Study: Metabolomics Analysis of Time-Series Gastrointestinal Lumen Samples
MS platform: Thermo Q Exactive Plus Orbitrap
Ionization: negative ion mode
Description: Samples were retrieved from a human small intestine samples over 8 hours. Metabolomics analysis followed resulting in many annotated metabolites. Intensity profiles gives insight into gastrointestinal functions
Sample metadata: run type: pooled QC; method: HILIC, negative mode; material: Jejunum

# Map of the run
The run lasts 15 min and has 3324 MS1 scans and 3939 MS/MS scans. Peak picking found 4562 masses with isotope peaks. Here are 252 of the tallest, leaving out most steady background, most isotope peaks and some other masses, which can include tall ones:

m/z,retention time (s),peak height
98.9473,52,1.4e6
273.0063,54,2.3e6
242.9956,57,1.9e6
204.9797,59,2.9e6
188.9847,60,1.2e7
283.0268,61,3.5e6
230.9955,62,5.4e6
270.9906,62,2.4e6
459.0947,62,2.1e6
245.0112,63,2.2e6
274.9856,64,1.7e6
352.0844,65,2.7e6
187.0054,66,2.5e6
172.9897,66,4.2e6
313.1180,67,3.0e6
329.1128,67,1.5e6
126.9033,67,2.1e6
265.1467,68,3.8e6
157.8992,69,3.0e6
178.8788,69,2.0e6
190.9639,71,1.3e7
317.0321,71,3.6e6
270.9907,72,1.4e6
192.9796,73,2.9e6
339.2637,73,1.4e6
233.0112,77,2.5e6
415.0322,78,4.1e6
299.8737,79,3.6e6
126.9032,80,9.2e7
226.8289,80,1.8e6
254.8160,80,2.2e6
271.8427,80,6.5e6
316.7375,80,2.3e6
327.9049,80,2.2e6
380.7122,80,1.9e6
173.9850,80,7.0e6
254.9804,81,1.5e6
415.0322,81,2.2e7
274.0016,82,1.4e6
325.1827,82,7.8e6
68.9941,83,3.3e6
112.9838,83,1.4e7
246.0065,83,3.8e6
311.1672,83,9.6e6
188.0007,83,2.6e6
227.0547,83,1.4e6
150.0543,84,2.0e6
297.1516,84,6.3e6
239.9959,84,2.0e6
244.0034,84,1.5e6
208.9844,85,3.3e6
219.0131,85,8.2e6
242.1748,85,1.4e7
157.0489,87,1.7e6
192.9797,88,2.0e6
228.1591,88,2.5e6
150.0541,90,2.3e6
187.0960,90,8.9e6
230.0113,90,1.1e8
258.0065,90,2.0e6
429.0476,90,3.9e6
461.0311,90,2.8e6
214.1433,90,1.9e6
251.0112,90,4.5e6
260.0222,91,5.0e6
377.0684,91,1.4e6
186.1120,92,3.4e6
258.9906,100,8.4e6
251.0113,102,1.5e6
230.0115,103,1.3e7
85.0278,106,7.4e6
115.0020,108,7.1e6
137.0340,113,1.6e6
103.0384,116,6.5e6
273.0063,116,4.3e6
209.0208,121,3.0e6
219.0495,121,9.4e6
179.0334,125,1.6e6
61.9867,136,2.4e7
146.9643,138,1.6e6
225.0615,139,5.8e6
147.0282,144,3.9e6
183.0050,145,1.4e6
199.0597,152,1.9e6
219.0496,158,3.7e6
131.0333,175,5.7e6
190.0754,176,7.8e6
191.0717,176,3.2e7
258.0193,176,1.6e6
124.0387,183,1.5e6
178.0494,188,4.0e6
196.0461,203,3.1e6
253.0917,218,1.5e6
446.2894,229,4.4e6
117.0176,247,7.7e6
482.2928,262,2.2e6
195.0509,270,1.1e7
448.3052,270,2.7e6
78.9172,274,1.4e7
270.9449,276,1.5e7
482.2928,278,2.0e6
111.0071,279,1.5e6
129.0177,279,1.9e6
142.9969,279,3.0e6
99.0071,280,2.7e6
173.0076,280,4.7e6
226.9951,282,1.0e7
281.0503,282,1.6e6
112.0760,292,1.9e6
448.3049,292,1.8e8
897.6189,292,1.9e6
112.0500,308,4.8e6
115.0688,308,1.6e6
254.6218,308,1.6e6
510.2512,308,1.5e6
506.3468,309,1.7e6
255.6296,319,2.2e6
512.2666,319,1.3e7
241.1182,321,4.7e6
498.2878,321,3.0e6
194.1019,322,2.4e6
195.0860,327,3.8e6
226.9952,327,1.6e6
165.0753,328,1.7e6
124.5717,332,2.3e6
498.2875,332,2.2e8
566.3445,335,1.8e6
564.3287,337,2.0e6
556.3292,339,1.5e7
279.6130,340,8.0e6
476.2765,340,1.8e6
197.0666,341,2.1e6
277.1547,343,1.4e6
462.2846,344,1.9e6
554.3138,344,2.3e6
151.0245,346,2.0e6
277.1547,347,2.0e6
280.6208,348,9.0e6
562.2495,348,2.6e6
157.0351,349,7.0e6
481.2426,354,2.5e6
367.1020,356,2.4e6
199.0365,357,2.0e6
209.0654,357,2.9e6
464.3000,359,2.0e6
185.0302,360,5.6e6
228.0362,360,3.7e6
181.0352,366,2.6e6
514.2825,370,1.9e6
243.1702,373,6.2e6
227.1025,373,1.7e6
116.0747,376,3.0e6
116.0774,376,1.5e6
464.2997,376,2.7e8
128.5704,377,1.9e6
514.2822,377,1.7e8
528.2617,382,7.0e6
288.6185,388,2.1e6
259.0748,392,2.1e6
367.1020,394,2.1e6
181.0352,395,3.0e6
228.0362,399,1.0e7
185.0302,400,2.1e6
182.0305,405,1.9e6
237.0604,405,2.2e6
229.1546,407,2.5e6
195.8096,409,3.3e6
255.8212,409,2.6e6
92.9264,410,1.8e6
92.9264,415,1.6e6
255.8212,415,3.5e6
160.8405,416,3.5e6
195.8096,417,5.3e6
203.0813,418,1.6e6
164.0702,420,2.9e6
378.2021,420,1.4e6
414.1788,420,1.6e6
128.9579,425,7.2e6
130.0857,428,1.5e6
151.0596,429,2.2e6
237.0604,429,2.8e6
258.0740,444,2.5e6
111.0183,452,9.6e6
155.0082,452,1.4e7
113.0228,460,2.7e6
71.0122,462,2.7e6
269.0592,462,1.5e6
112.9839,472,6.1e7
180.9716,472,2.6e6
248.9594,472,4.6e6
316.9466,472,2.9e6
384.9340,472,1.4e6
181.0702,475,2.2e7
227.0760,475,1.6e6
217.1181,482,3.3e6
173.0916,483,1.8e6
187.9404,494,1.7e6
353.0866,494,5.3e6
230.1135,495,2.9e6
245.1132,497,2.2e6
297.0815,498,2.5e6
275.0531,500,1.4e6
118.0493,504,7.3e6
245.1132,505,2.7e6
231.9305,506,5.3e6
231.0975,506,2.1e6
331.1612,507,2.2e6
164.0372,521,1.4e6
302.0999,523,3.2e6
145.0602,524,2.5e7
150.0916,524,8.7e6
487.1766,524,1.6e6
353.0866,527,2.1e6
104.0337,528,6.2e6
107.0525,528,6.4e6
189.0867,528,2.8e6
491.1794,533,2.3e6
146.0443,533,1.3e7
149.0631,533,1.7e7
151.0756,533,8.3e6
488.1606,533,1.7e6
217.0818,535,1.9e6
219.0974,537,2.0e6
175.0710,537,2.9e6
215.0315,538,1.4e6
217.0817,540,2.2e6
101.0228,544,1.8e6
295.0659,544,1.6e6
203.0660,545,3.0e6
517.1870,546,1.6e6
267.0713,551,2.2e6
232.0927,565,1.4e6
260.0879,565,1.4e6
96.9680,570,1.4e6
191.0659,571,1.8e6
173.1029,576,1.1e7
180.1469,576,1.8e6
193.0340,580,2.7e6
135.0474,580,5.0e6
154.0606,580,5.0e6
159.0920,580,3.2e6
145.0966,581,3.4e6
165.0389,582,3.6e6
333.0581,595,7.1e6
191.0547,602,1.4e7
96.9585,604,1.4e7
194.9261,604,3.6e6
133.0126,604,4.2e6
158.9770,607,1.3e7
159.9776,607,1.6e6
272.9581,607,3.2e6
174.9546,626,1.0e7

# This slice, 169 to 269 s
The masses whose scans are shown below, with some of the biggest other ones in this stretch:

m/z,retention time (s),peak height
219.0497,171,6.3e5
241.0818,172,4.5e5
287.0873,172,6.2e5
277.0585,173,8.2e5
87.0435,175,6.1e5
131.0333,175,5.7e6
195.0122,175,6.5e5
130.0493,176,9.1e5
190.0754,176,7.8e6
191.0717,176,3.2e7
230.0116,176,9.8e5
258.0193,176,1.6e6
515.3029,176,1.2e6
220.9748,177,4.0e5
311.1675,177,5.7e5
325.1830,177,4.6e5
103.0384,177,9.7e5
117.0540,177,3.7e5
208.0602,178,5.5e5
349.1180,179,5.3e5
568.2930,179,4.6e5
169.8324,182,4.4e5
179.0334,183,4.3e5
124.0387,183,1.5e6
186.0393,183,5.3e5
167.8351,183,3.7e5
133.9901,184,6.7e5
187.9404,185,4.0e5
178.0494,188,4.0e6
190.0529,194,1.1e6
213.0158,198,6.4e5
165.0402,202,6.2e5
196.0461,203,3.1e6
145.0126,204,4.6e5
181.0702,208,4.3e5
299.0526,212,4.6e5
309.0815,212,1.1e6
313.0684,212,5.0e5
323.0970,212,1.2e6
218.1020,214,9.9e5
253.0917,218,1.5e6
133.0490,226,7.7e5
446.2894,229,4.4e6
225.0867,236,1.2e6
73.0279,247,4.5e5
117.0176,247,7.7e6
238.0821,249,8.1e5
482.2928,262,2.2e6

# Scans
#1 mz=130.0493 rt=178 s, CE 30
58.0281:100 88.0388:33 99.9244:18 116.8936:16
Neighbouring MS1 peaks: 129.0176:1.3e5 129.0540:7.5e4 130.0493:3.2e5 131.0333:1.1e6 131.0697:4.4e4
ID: C5H8NO3-; most likely C5H9NO3 as [M-H]-. No structure assigned. Estimated probability 0.92. Class: Carboxylic acids and derivatives. A better scan would help confirm this.
Peak formulas, by exact mass:
  88.0388: C3H6NO2- (loss of C2H2O)
  58.0281: C2H4NO- (loss of C3H4O2)
Candidates for C5H9NO3 [M-H]-, with the chance of each:
  N-acetylalanine, CC(=O)NC(C)C(=O)O, p=46%
  N-Acetyl-beta-alanine, CC(=O)NCCC(=O)O, p=16%
  not listed, p=38%

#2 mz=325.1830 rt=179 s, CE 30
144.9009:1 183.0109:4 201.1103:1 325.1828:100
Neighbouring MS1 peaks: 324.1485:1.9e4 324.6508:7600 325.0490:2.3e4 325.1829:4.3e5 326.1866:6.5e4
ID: Best ion formula, uncertain: C18H29O3S-. Estimated probability 0.51.
Peak formulas, by exact mass:
  325.1828: C18H29O3S- precursor
  183.0109: C8H7O3S- (loss of C10H22)

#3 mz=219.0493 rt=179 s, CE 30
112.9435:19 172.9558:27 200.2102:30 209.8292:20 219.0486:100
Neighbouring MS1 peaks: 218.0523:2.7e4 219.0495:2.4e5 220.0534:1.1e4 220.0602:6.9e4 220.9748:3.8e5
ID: The ion is C8H11O7-. Another ion of the same compound would help confirm this.

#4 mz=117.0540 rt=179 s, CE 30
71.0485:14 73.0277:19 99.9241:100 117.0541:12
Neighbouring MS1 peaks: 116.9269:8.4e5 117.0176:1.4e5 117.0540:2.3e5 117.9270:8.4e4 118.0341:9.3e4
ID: The ion is C5H9O3-. The spectrum may be mixed.

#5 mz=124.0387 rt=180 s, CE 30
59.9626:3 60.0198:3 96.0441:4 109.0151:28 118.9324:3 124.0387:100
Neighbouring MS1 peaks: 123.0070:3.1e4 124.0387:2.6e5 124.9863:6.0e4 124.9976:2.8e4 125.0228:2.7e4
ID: C6H6NO2-; most likely C6H7NO2 as [M-H]-. No structure assigned. A better scan would help confirm this. Estimated probability 0.80.
Peak formulas, by exact mass:
  124.0387: C6H6NO2- precursor
  96.0441: C5H6NO- (loss of CO)

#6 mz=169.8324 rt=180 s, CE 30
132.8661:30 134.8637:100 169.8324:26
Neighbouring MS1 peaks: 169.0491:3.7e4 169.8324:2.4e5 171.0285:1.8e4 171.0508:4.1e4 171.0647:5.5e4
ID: Reads as inorganic or metal-containing ion. A better scan would help confirm this. Estimated probability 0.78.

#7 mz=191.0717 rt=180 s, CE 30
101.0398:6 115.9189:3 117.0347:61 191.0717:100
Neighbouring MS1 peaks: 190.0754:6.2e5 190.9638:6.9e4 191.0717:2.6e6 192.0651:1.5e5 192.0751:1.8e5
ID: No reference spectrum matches. Tentative formulas, best first: C11H11O3-, score 0.88. The first would be C11H12O3 as [M-H]-. Assuming C11H11O3-: peaks explained: 117.0347 C8H5O-, 101.0398 C8H5-.

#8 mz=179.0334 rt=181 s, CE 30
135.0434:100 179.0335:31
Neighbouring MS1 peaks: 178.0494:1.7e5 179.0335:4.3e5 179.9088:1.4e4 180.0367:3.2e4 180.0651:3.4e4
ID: C9H7O4-; most likely C9H8O4 as [M-H]-. No structure assigned. A better scan would help confirm this. Estimated probability 0.86.
Peak formulas, by exact mass:
  179.0335: C9H7O4- precursor
  135.0434: C8H7O2- (loss of CO2)
Candidates for C9H8O4 [M-H]-, with the chance of each:
  Caffeic acid, O=C(O)C=Cc1ccc(O)c(O)c1, p=26%
  2,3-Dihydroxycinnamic acid, O=C(O)C=Cc1cccc(O)c1O, p=6%
  COC(=O)c1ccc(C(=O)O)cc1, p=5%
  not listed, p=63%

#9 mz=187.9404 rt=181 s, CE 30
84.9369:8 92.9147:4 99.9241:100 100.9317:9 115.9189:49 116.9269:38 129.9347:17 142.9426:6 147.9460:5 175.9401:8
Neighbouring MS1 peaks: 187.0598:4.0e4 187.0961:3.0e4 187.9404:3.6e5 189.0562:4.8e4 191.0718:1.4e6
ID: Reads as inorganic or metal-containing ion. Estimated probability 0.80.

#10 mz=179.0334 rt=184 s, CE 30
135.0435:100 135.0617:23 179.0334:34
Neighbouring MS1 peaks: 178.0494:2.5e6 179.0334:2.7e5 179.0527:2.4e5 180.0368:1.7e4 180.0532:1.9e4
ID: C9H7O4-; most likely C9H8O4 as [M-H]-. No structure assigned. Estimated probability 0.90.
Peak formulas, by exact mass:
  179.0334: C9H7O4- precursor
  135.0435: C8H7O2- (loss of CO2)
Candidates for C9H8O4 [M-H]-, with the chance of each:
  Caffeic acid, O=C(O)C=Cc1ccc(O)c(O)c1, p=18%
  COC(=O)c1ccc(C(=O)O)cc1, p=3%
  not listed, p=79%

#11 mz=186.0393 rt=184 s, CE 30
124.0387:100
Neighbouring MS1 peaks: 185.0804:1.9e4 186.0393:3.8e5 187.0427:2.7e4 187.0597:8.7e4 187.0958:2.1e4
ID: Best ion formula, uncertain: C7H8NO5-. A better scan would help confirm this. Estimated probability 0.83.
Peak formulas, by exact mass:
  124.0387: C6H6NO2- (loss of CH2O3)

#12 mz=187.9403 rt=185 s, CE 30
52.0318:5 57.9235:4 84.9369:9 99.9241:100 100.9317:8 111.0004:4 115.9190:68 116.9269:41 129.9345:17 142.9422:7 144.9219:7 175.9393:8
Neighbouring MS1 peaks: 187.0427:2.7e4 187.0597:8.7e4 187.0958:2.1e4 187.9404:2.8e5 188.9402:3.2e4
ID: Reads as inorganic or metal-containing ion. Estimated probability 0.80.

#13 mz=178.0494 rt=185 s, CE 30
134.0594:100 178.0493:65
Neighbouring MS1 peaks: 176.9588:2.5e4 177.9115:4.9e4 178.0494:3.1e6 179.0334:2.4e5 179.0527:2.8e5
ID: [M-H]- of C9H9NO3, probably Hippuric acid, O=C(O)CNC(=O)c1ccccc1. Estimated probability 0.85.
Peak formulas, by exact mass:
  178.0493: C9H8NO3- precursor
  134.0594: C8H8NO- (loss of CO2)
Candidates for C9H9NO3 [M-H]-, with the chance of each:
  Hippuric acid, O=C(O)CNC(=O)c1ccccc1, p=85%
  not listed, p=15%

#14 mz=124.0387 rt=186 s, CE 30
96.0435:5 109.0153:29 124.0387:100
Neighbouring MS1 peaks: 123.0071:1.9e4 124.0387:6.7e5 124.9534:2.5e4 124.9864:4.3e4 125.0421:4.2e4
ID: C6H6NO2-; most likely C6H7NO2 as [M-H]-. No structure assigned. Estimated probability 0.86.
Peak formulas, by exact mass:
  124.0387: C6H6NO2- precursor
  96.0435: C5H6NO- (loss of CO)

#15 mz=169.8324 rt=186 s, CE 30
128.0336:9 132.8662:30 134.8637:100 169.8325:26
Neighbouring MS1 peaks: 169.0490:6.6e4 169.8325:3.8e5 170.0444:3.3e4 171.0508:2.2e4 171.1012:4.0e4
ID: Reads as inorganic or metal-containing ion. A better scan would help confirm this. Estimated probability 0.78.

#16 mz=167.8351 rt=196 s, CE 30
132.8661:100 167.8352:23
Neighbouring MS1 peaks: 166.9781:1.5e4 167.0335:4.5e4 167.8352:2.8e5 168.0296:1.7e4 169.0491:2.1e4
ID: Reads as inorganic or metal-containing ion. Estimated probability 0.65.

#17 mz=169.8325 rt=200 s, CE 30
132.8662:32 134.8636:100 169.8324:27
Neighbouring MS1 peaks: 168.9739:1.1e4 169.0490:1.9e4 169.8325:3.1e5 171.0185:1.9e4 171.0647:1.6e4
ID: Reads as inorganic or metal-containing ion. A better scan would help confirm this. Estimated probability 0.78.

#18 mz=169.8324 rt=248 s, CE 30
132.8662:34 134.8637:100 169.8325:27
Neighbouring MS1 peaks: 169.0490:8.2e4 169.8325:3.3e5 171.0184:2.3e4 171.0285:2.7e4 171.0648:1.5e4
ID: Reads as inorganic or metal-containing ion. A better scan would help confirm this. Estimated probability 0.78.

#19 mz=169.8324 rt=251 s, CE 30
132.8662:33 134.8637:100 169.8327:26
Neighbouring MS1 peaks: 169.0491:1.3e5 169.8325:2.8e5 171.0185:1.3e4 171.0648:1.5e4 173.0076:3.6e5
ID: Reads as inorganic or metal-containing ion. A better scan would help confirm this. Estimated probability 0.78.

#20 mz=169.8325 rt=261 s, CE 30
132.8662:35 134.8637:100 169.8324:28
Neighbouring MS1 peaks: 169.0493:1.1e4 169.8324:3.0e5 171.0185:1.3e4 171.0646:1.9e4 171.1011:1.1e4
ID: Reads as inorganic or metal-containing ion. A better scan would help confirm this. Estimated probability 0.78.

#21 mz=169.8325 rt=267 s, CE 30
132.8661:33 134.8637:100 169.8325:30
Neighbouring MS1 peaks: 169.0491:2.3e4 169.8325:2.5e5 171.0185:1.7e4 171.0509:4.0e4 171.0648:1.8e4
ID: Reads as inorganic or metal-containing ion. A better scan would help confirm this. Estimated probability 0.78.

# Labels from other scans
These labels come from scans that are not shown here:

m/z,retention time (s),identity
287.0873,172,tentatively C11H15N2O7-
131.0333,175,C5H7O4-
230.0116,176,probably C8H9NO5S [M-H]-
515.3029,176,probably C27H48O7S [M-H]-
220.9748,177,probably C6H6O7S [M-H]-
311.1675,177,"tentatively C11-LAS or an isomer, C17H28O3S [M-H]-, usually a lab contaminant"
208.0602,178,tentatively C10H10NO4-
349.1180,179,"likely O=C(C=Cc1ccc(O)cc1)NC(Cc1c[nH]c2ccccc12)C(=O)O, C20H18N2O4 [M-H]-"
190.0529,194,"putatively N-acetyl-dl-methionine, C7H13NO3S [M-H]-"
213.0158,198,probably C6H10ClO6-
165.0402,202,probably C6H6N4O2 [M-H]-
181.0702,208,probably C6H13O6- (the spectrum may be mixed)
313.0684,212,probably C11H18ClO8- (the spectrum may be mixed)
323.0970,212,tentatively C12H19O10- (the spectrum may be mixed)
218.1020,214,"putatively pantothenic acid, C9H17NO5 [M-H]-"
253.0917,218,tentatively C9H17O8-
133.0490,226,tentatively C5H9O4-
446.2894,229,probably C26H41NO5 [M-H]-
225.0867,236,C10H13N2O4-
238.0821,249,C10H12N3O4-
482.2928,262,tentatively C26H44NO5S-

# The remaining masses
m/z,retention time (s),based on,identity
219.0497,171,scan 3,probably C8H11O7-
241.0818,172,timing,probably [M-H]- of the molecule that gives 287.0873 (tentatively C10H14N2O5)
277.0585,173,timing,probably [M+Cl]- of the molecule that gives 287.0873 (tentatively C10H14N2O5)
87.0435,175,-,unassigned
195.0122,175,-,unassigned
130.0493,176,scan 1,probably C5H9NO3 [M-H]-
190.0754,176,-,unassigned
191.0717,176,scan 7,unassigned
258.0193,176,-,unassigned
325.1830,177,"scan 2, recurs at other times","tentatively C18H29O3S- (perhaps background, or a peak's tail)"
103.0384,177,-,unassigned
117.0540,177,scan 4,probably C5H9O3- (the spectrum may be mixed)
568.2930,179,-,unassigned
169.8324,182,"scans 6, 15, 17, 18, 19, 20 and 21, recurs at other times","probably an inorganic or metal-containing ion (perhaps background, or a peak's tail)"
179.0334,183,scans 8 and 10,probably C9H8O4 [M-H]-
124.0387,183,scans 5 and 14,probably C6H7NO2 [M-H]-
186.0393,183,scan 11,tentatively C7H8NO5-
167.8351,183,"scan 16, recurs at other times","probably an inorganic or metal-containing ion (perhaps background, or a peak's tail)"
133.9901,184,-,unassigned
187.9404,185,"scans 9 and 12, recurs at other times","probably an inorganic or metal-containing ion (perhaps background, or a peak's tail)"
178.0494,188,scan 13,"likely Hippuric acid, C9H9NO3 [M-H]-"
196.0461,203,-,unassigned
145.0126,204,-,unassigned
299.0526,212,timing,probably [M+Cl]- of the molecule that gives 323.0970 (tentatively C10H16O8)
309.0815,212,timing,probably [M+HCOO]- of the molecule that gives 323.0970 (tentatively C10H16O8)
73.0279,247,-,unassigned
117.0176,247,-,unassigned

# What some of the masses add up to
- At 172 s, 3 masses probably come from one molecule, C10H14N2O5: 287.0873 [M+HCOO]-, 241.0818 [M-H]- and 277.0585 [M+Cl]-.
- At 212 s, 3 masses probably come from one molecule, C10H16O8: 323.0970 [M+CH3COO]-, 309.0815 [M+HCOO]- and 299.0526 [M+Cl]-.